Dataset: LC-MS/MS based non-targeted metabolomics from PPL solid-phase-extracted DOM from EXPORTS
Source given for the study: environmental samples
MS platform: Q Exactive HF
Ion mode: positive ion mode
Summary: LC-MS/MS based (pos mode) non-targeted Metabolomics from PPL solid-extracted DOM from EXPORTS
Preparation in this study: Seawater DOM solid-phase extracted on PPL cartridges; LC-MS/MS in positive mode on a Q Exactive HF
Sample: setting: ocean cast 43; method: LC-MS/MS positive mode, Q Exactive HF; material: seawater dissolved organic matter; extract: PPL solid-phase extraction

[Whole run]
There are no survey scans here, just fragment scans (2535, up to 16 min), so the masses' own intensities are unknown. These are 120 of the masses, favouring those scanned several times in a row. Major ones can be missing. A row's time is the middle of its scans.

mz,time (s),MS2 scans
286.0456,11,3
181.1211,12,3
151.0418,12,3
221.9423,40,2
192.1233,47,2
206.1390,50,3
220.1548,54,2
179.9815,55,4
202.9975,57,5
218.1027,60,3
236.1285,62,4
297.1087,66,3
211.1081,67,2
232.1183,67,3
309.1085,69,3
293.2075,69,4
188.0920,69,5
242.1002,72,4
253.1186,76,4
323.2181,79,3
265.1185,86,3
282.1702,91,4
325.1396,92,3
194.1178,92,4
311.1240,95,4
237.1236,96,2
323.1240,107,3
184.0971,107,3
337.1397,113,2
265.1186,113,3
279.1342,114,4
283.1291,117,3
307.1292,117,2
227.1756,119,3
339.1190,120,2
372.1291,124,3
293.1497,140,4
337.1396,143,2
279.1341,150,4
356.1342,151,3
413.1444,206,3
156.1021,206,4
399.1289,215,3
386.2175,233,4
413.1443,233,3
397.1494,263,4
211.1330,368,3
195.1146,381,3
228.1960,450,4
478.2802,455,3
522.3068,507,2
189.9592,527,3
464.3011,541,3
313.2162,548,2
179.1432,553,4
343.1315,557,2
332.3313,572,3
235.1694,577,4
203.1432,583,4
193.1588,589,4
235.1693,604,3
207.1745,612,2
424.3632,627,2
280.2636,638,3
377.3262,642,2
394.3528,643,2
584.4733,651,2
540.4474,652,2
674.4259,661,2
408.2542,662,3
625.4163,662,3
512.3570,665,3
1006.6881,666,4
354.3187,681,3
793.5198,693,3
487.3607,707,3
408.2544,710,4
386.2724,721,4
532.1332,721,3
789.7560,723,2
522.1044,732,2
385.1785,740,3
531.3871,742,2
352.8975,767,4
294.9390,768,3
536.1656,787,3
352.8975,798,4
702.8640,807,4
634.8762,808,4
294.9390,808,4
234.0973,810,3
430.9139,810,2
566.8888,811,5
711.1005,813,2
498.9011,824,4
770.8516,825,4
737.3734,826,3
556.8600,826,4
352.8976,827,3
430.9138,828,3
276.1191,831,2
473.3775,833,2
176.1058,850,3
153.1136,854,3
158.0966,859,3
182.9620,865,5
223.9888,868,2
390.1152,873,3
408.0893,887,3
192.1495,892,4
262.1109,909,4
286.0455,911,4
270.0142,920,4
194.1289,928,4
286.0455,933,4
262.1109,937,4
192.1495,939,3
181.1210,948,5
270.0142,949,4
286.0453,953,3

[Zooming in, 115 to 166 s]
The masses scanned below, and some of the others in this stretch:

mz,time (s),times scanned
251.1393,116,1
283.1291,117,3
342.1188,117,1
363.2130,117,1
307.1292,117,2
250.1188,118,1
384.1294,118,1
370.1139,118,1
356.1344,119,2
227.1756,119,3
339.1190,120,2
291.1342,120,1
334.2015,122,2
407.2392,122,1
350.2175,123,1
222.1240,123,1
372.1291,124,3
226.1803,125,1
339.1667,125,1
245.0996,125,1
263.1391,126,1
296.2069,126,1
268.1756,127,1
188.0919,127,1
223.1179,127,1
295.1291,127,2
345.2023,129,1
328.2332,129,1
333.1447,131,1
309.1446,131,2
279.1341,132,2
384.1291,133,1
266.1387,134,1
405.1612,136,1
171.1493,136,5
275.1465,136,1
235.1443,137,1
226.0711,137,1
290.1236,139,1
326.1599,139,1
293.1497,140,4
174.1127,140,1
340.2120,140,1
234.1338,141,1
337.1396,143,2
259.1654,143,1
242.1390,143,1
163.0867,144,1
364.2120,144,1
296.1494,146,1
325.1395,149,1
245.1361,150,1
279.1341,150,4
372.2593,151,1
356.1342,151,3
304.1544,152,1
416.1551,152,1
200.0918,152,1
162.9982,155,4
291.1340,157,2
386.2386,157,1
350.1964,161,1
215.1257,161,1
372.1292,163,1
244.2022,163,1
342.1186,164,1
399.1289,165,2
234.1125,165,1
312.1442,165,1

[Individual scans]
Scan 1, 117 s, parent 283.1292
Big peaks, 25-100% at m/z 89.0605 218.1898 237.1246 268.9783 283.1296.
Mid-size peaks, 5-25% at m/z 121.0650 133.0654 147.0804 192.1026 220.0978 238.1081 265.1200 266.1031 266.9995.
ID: Ion formula probably C13H19N2O5+.
Fragment ions: 89.0605: C4H9O2+ | 121.0650: C8H9O+ | 133.0654: C9H9O+ | 147.0804: C10H11O+ | 192.1026: C11H14NO2+ | 220.0978: C12H14NO3+ | 237.1246: C12H17N2O3+ | 238.1081: C12H16NO4+ | 265.1200: C13H17N2O4+ | 266.1031: C13H16NO5+ | 283.1296: C13H19N2O5+ (precursor)

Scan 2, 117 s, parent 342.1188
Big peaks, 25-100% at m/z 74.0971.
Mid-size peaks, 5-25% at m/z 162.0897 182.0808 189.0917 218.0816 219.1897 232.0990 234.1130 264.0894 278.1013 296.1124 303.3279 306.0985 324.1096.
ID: Likely formula C15H19NO8 ([M+H]+, ion C15H20NO8+).
Fragment ions: 74.0971: C4H12N+ | 189.0917: C12H13O2+ | 218.0816: C12H12NO3+ | 234.1130: C13H16NO3+ | 306.0985: C15H16NO6+ | 324.1096: C15H18NO7+

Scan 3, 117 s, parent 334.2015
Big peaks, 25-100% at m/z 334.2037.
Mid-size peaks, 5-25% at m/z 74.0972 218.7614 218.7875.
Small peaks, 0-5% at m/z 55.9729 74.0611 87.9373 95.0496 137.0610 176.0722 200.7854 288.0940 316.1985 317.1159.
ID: Likely formula C19H27NO4 ([M+H]+, ion C19H28NO4+).

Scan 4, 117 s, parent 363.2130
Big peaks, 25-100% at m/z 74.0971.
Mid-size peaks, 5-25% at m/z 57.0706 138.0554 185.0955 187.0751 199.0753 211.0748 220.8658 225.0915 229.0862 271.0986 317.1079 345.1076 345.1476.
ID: Candidate ion formulas, none certain: C16H31N2O7+ 0.14. Small ions: 138.0554 C7H8NO2+, 74.0971 C4H12N+, 57.0706 C4H9+.

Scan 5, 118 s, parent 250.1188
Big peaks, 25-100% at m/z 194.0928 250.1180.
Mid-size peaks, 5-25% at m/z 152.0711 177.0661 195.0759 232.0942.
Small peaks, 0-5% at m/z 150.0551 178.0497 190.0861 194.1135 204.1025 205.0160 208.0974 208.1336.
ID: Candidate ion formulas, none certain: C12H16N3O3+ 0.47. Small ions: 152.0711 C8H10NO2+.

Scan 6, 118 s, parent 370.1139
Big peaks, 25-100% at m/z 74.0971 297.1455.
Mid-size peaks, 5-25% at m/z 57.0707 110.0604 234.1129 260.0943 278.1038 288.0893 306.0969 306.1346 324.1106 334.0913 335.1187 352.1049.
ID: Likely formula C16H19NO9 ([M+H]+, ion C16H20NO9+).
Fragment ions: 57.0707: C4H9+ | 74.0971: C4H12N+ | 110.0604: C6H8NO+ | 234.1129: C13H16NO3+ | 278.1038: C14H16NO5+ | 352.1049: C16H18NO8+

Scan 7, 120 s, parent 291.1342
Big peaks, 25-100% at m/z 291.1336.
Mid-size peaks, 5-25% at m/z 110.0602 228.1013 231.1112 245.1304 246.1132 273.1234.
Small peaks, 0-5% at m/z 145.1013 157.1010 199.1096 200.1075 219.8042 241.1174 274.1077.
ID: The ion is C15H19N2O4+.
Fragment ions: 110.0602: C6H8NO+ | 145.1013: C11H13+ | 157.1010: C12H13+ | 200.1075: C13H14NO+ | 246.1132: C14H16NO3+ | 273.1234: C15H17N2O3+ | 274.1077: C15H16NO4+ | 291.1336: C15H19N2O4+ (precursor)

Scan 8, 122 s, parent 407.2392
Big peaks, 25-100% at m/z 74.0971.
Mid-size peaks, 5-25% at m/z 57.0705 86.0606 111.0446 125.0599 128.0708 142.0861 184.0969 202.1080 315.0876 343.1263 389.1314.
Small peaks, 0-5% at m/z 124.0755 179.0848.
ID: Ion formula probably C18H35N2O8+. Another ion of the same compound would help confirm this.
Fragment ions: 57.0705: C4H9+ | 74.0971: C4H12N+ | 86.0606: C4H8NO+ | 111.0446: C6H7O2+ | 124.0755: C7H10NO+ | 125.0599: C7H9O2+ | 128.0708: C6H10NO2+ | 142.0861: C7H12NO2+ | 184.0969: C9H14NO3+ | 202.1080: C9H16NO4+

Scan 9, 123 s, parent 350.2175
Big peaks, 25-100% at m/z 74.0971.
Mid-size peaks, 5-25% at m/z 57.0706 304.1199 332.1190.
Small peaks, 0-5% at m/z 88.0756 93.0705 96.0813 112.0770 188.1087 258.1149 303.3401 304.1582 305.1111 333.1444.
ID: Candidate ion formulas, none certain: C16H32NO7+ 0.42. Small ions: 74.0971 C4H12N+.

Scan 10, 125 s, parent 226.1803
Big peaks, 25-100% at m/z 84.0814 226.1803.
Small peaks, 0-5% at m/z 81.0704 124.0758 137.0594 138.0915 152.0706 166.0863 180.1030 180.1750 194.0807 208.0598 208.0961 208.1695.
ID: Ion formula probably C13H24NO2+.
Fragment ions: 81.0704: C6H9+ | 84.0814: C5H10N+ | 124.0758: C7H10NO+ | 138.0915: C8H12NO+ | 180.1750: C12H22N+ | 208.1695: C13H22NO+ | 226.1803: C13H24NO2+ (precursor)

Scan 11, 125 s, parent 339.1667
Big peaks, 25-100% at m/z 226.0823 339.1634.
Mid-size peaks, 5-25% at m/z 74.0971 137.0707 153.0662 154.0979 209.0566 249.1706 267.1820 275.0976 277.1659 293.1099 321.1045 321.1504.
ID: Small ions: 154.0979 C7H12N3O+, 153.0662 C7H9N2O2+, 74.0971 C4H12N+.

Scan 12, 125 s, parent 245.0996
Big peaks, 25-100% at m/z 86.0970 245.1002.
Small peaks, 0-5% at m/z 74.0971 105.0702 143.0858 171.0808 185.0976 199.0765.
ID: Small ions: 143.0858 C11H11+, 105.0702 C8H9+, 86.0970 C5H12N+.

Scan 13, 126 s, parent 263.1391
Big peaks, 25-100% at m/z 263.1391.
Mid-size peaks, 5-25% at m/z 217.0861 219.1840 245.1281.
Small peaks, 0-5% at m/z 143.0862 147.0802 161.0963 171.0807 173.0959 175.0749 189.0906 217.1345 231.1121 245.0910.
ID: The ion is C14H19N2O3+. Possibly formed in the source.

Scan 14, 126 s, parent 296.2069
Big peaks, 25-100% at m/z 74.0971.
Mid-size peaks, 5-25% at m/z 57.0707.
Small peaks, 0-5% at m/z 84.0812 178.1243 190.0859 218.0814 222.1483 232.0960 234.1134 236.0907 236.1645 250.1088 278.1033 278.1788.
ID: Candidate ion formulas, none certain: C13H30NO6+ 0.34. Small ions: 74.0971 C4H12N+.

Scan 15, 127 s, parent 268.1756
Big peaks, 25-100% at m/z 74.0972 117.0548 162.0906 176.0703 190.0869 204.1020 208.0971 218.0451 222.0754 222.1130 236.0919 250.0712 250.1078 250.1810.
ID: Ion formula probably C11H26NO6+. The call may need more than this one scan.

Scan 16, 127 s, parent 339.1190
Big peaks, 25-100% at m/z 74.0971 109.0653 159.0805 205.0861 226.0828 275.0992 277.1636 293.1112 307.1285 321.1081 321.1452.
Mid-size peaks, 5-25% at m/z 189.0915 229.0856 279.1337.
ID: Small ions: 159.0805 C11H11O+, 109.0653 C7H9O+, 74.0971 C4H12N+.

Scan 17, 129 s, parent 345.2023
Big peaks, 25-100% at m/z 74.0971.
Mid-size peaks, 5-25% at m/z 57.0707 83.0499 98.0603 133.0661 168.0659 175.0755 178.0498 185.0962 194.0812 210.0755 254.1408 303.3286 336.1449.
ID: Candidate ion formulas, none certain: C16H29N2O6+ 0.31. Small ions: 168.0659 C8H10NO3+, 98.0603 C5H8NO+, 83.0499 C5H7O+, 74.0971 C4H12N+.

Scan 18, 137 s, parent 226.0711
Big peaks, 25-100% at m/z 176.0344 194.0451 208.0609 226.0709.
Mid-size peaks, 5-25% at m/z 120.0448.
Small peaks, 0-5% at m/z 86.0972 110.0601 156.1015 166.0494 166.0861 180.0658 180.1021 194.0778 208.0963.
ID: Likely formula C10H11NO5 ([M+H]+, ion C10H12NO5+).
Fragment ions: 120.0448: C7H6NO+ | 176.0344: C9H6NO3+ | 194.0451: C9H8NO4+ | 208.0609: C10H10NO4+ | 226.0709: C10H12NO5+ (precursor)

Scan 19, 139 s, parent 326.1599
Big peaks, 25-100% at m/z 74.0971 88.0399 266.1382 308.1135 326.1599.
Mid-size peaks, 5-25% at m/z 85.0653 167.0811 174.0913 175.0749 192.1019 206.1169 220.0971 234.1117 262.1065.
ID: Likely formula C16H23NO6 ([M+H]+, ion C16H24NO6+).
Fragment ions: 74.0971: C4H12N+ | 85.0653: C5H9O+ | 88.0399: C3H6NO2+ | 174.0913: C11H12NO+ | 192.1019: C11H14NO2+ | 220.0971: C12H14NO3+ | 326.1599: C16H24NO6+ (precursor)

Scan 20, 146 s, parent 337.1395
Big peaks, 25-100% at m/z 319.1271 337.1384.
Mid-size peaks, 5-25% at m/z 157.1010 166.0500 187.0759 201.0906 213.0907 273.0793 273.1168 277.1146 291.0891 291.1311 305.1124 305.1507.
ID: Small ions: 166.0500 C8H8NO3+.

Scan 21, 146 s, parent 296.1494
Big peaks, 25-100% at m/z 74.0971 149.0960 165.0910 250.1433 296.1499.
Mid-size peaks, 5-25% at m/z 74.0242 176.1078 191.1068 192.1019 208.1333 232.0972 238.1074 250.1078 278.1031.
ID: Likely formula C15H21NO5 ([M+H]+, ion C15H22NO5+).
Fragment ions: 74.0242: C2H4NO2+ | 74.0971: C4H12N+ | 149.0960: C10H13O+ | 165.0910: C10H13O2+ | 176.1078: C11H14NO+ | 191.1068: C12H15O2+ | 192.1019: C11H14NO2+ | 208.1333: C12H18NO2+ | 232.0972: C13H14NO3+ | 238.1074: C12H16NO4+ | 250.1078: C13H16NO4+ | 296.1499: C15H22NO5+ (precursor)

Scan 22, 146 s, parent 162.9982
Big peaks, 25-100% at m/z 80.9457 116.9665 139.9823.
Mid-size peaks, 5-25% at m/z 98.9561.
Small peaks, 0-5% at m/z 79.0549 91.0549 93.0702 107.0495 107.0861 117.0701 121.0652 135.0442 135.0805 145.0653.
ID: Likely inorganic or metal-containing ion. This scan alone may not settle the call.

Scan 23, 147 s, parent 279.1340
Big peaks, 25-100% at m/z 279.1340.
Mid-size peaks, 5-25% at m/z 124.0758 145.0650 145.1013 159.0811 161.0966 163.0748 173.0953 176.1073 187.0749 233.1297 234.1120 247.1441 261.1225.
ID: Ion formula probably C14H19N2O4+. This scan alone may not settle the call.
Fragment ions: 124.0758: C7H10NO+ | 145.0650: C10H9O+ | 145.1013: C11H13+ | 159.0811: C11H11O+ | 161.0966: C11H13O+ | 176.1073: C11H14NO+ | 233.1297: C13H17N2O2+ | 279.1340: C14H19N2O4+ (precursor)

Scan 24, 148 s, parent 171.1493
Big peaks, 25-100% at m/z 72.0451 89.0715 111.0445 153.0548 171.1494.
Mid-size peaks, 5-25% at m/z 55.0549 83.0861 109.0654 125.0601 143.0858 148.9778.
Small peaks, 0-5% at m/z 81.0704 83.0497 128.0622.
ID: Tentatively 3-Cyclohexyl-1,1-dimethylurea, CN(C)C(=O)NC1CCCCC1 (C9H18N2O, [M+H]+).
Fragment ions: 55.0549: C4H7+ | 72.0451: C3H6NO+ | 81.0704: C6H9+ | 83.0497: C5H7O+ | 83.0861: C6H11+ | 89.0715: C3H9N2O+ | 171.1494: C9H19N2O+ (precursor)
Candidates for C9H18N2O [M+H]+, with the chance of each: 62% 3-Cyclohexyl-1,1-dimethylurea, CN(C)C(=O)NC1CCCCC1 | 38% other

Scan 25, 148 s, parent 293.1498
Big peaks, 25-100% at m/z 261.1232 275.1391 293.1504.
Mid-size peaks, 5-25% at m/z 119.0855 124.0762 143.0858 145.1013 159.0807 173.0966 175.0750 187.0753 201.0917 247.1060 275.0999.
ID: Likely formula C15H20N2O4 ([M+H]+, ion C15H21N2O4+).
Fragment ions: 119.0855: C9H11+ | 124.0762: C7H10NO+ | 143.0858: C11H11+ | 145.1013: C11H13+ | 159.0807: C11H11O+ | 173.0966: C12H13O+ | 187.0753: C12H11O2+ | 201.0917: C13H13O2+ | 275.1391: C15H19N2O3+ | 293.1504: C15H21N2O4+ (precursor)

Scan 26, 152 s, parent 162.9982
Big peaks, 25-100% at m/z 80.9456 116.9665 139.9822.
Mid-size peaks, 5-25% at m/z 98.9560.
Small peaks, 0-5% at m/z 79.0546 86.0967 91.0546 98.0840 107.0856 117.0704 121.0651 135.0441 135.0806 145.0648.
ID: Likely inorganic or metal-containing ion. This scan alone may not settle the call.

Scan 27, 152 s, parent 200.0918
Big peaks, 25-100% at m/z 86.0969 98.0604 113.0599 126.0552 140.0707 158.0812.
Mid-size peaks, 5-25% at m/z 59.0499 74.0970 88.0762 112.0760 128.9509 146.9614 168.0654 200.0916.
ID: Likely formula C9H13NO4 ([M+H]+, ion C9H14NO4+).
Fragment ions: 59.0499: C3H7O+ | 86.0969: C5H12N+ | 88.0762: C4H10NO+ | 98.0604: C5H8NO+ | 112.0760: C6H10NO+ | 113.0599: C6H9O2+ | 126.0552: C6H8NO2+ | 140.0707: C7H10NO2+ | 158.0812: C7H12NO3+ | 168.0654: C8H10NO3+ | 200.0916: C9H14NO4+ (precursor)

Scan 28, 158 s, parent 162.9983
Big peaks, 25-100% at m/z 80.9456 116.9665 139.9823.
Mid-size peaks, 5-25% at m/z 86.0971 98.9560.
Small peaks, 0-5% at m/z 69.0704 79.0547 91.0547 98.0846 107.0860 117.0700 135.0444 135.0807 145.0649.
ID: Likely inorganic or metal-containing ion. This scan alone may not settle the call.

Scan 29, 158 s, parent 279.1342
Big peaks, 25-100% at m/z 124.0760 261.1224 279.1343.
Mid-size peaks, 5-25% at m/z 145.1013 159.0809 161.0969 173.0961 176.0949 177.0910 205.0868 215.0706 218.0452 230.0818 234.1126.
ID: Ion formula probably C14H19N2O4+.
Fragment ions: 124.0760: C7H10NO+ | 145.1013: C11H13+ | 159.0809: C11H11O+ | 161.0969: C11H13O+ | 173.0961: C12H13O+ | 176.0949: C10H12N2O+• | 177.0910: C11H13O2+ | 205.0868: C12H13O3+ | 215.0706: C13H11O3+ | 230.0818: C13H12NO3+ | 234.1126: C13H16NO3+ | 279.1343: C14H19N2O4+ (precursor)

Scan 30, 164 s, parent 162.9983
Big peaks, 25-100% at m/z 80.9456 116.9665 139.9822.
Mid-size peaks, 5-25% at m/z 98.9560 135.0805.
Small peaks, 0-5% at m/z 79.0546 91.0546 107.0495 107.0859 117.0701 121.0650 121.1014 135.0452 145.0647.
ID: Likely inorganic or metal-containing ion. This scan alone may not settle the call.

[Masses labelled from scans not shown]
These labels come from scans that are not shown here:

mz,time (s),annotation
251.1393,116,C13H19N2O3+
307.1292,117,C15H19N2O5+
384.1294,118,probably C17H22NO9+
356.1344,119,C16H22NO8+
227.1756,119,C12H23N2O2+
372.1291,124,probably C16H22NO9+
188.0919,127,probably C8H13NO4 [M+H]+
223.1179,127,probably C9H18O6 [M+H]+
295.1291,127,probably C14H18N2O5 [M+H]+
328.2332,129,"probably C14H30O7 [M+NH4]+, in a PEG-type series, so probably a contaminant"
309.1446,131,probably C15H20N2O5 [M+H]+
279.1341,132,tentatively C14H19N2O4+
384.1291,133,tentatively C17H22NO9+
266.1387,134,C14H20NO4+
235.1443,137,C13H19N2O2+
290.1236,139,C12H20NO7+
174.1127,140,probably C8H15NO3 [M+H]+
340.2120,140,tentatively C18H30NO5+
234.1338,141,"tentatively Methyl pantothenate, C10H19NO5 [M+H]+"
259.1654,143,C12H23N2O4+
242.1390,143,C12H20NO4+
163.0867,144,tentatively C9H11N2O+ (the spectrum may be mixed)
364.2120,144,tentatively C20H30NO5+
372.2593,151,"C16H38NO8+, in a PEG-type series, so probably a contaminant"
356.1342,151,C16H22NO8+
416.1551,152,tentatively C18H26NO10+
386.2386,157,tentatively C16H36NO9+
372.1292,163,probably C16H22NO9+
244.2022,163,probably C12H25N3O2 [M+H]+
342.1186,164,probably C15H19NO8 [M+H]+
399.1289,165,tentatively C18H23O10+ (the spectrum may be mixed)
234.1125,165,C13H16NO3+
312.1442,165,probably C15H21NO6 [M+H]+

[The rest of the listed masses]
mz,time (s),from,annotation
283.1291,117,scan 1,tentatively C13H19N2O5+
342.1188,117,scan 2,probably C15H19NO8 [M+H]+
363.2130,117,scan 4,no label
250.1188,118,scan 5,no label
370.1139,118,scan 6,probably C16H19NO9 [M+H]+
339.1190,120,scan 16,no label
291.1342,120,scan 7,C15H19N2O4+
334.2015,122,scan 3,probably C19H27NO4 [M+H]+
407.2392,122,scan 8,tentatively C18H35N2O8+
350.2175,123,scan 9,no label
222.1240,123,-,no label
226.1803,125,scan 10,tentatively C13H24NO2+
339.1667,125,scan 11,no label
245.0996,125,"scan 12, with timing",probably [M+Na]+ of the molecule that gives 223.1179 (C9H18O6)
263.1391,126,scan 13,probably C14H19N2O3+
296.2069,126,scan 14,no label
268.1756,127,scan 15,tentatively C11H26NO6+
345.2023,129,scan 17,no label
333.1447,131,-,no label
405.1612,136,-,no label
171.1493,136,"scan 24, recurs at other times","tentatively 3-Cyclohexyl-1,1-dimethylurea, C9H18N2O [M+H]+ (perhaps background, or a peak's tail)"
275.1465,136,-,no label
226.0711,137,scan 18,probably C10H11NO5 [M+H]+
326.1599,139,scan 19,probably C16H23NO6 [M+H]+
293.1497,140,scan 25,probably C15H20N2O4 [M+H]+
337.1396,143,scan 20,no label
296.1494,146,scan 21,probably C15H21NO5 [M+H]+
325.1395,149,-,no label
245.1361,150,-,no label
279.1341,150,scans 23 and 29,tentatively C14H19N2O4+
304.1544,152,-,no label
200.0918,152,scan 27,probably C9H13NO4 [M+H]+
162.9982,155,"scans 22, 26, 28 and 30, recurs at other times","probably an inorganic or metal-containing ion (perhaps background, or a peak's tail)"
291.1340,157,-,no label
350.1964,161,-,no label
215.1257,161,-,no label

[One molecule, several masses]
- At 127 s, 2 masses probably come from one molecule, C9H18O6: 223.1179 [M+H]+ and 245.0996 [M+Na]+.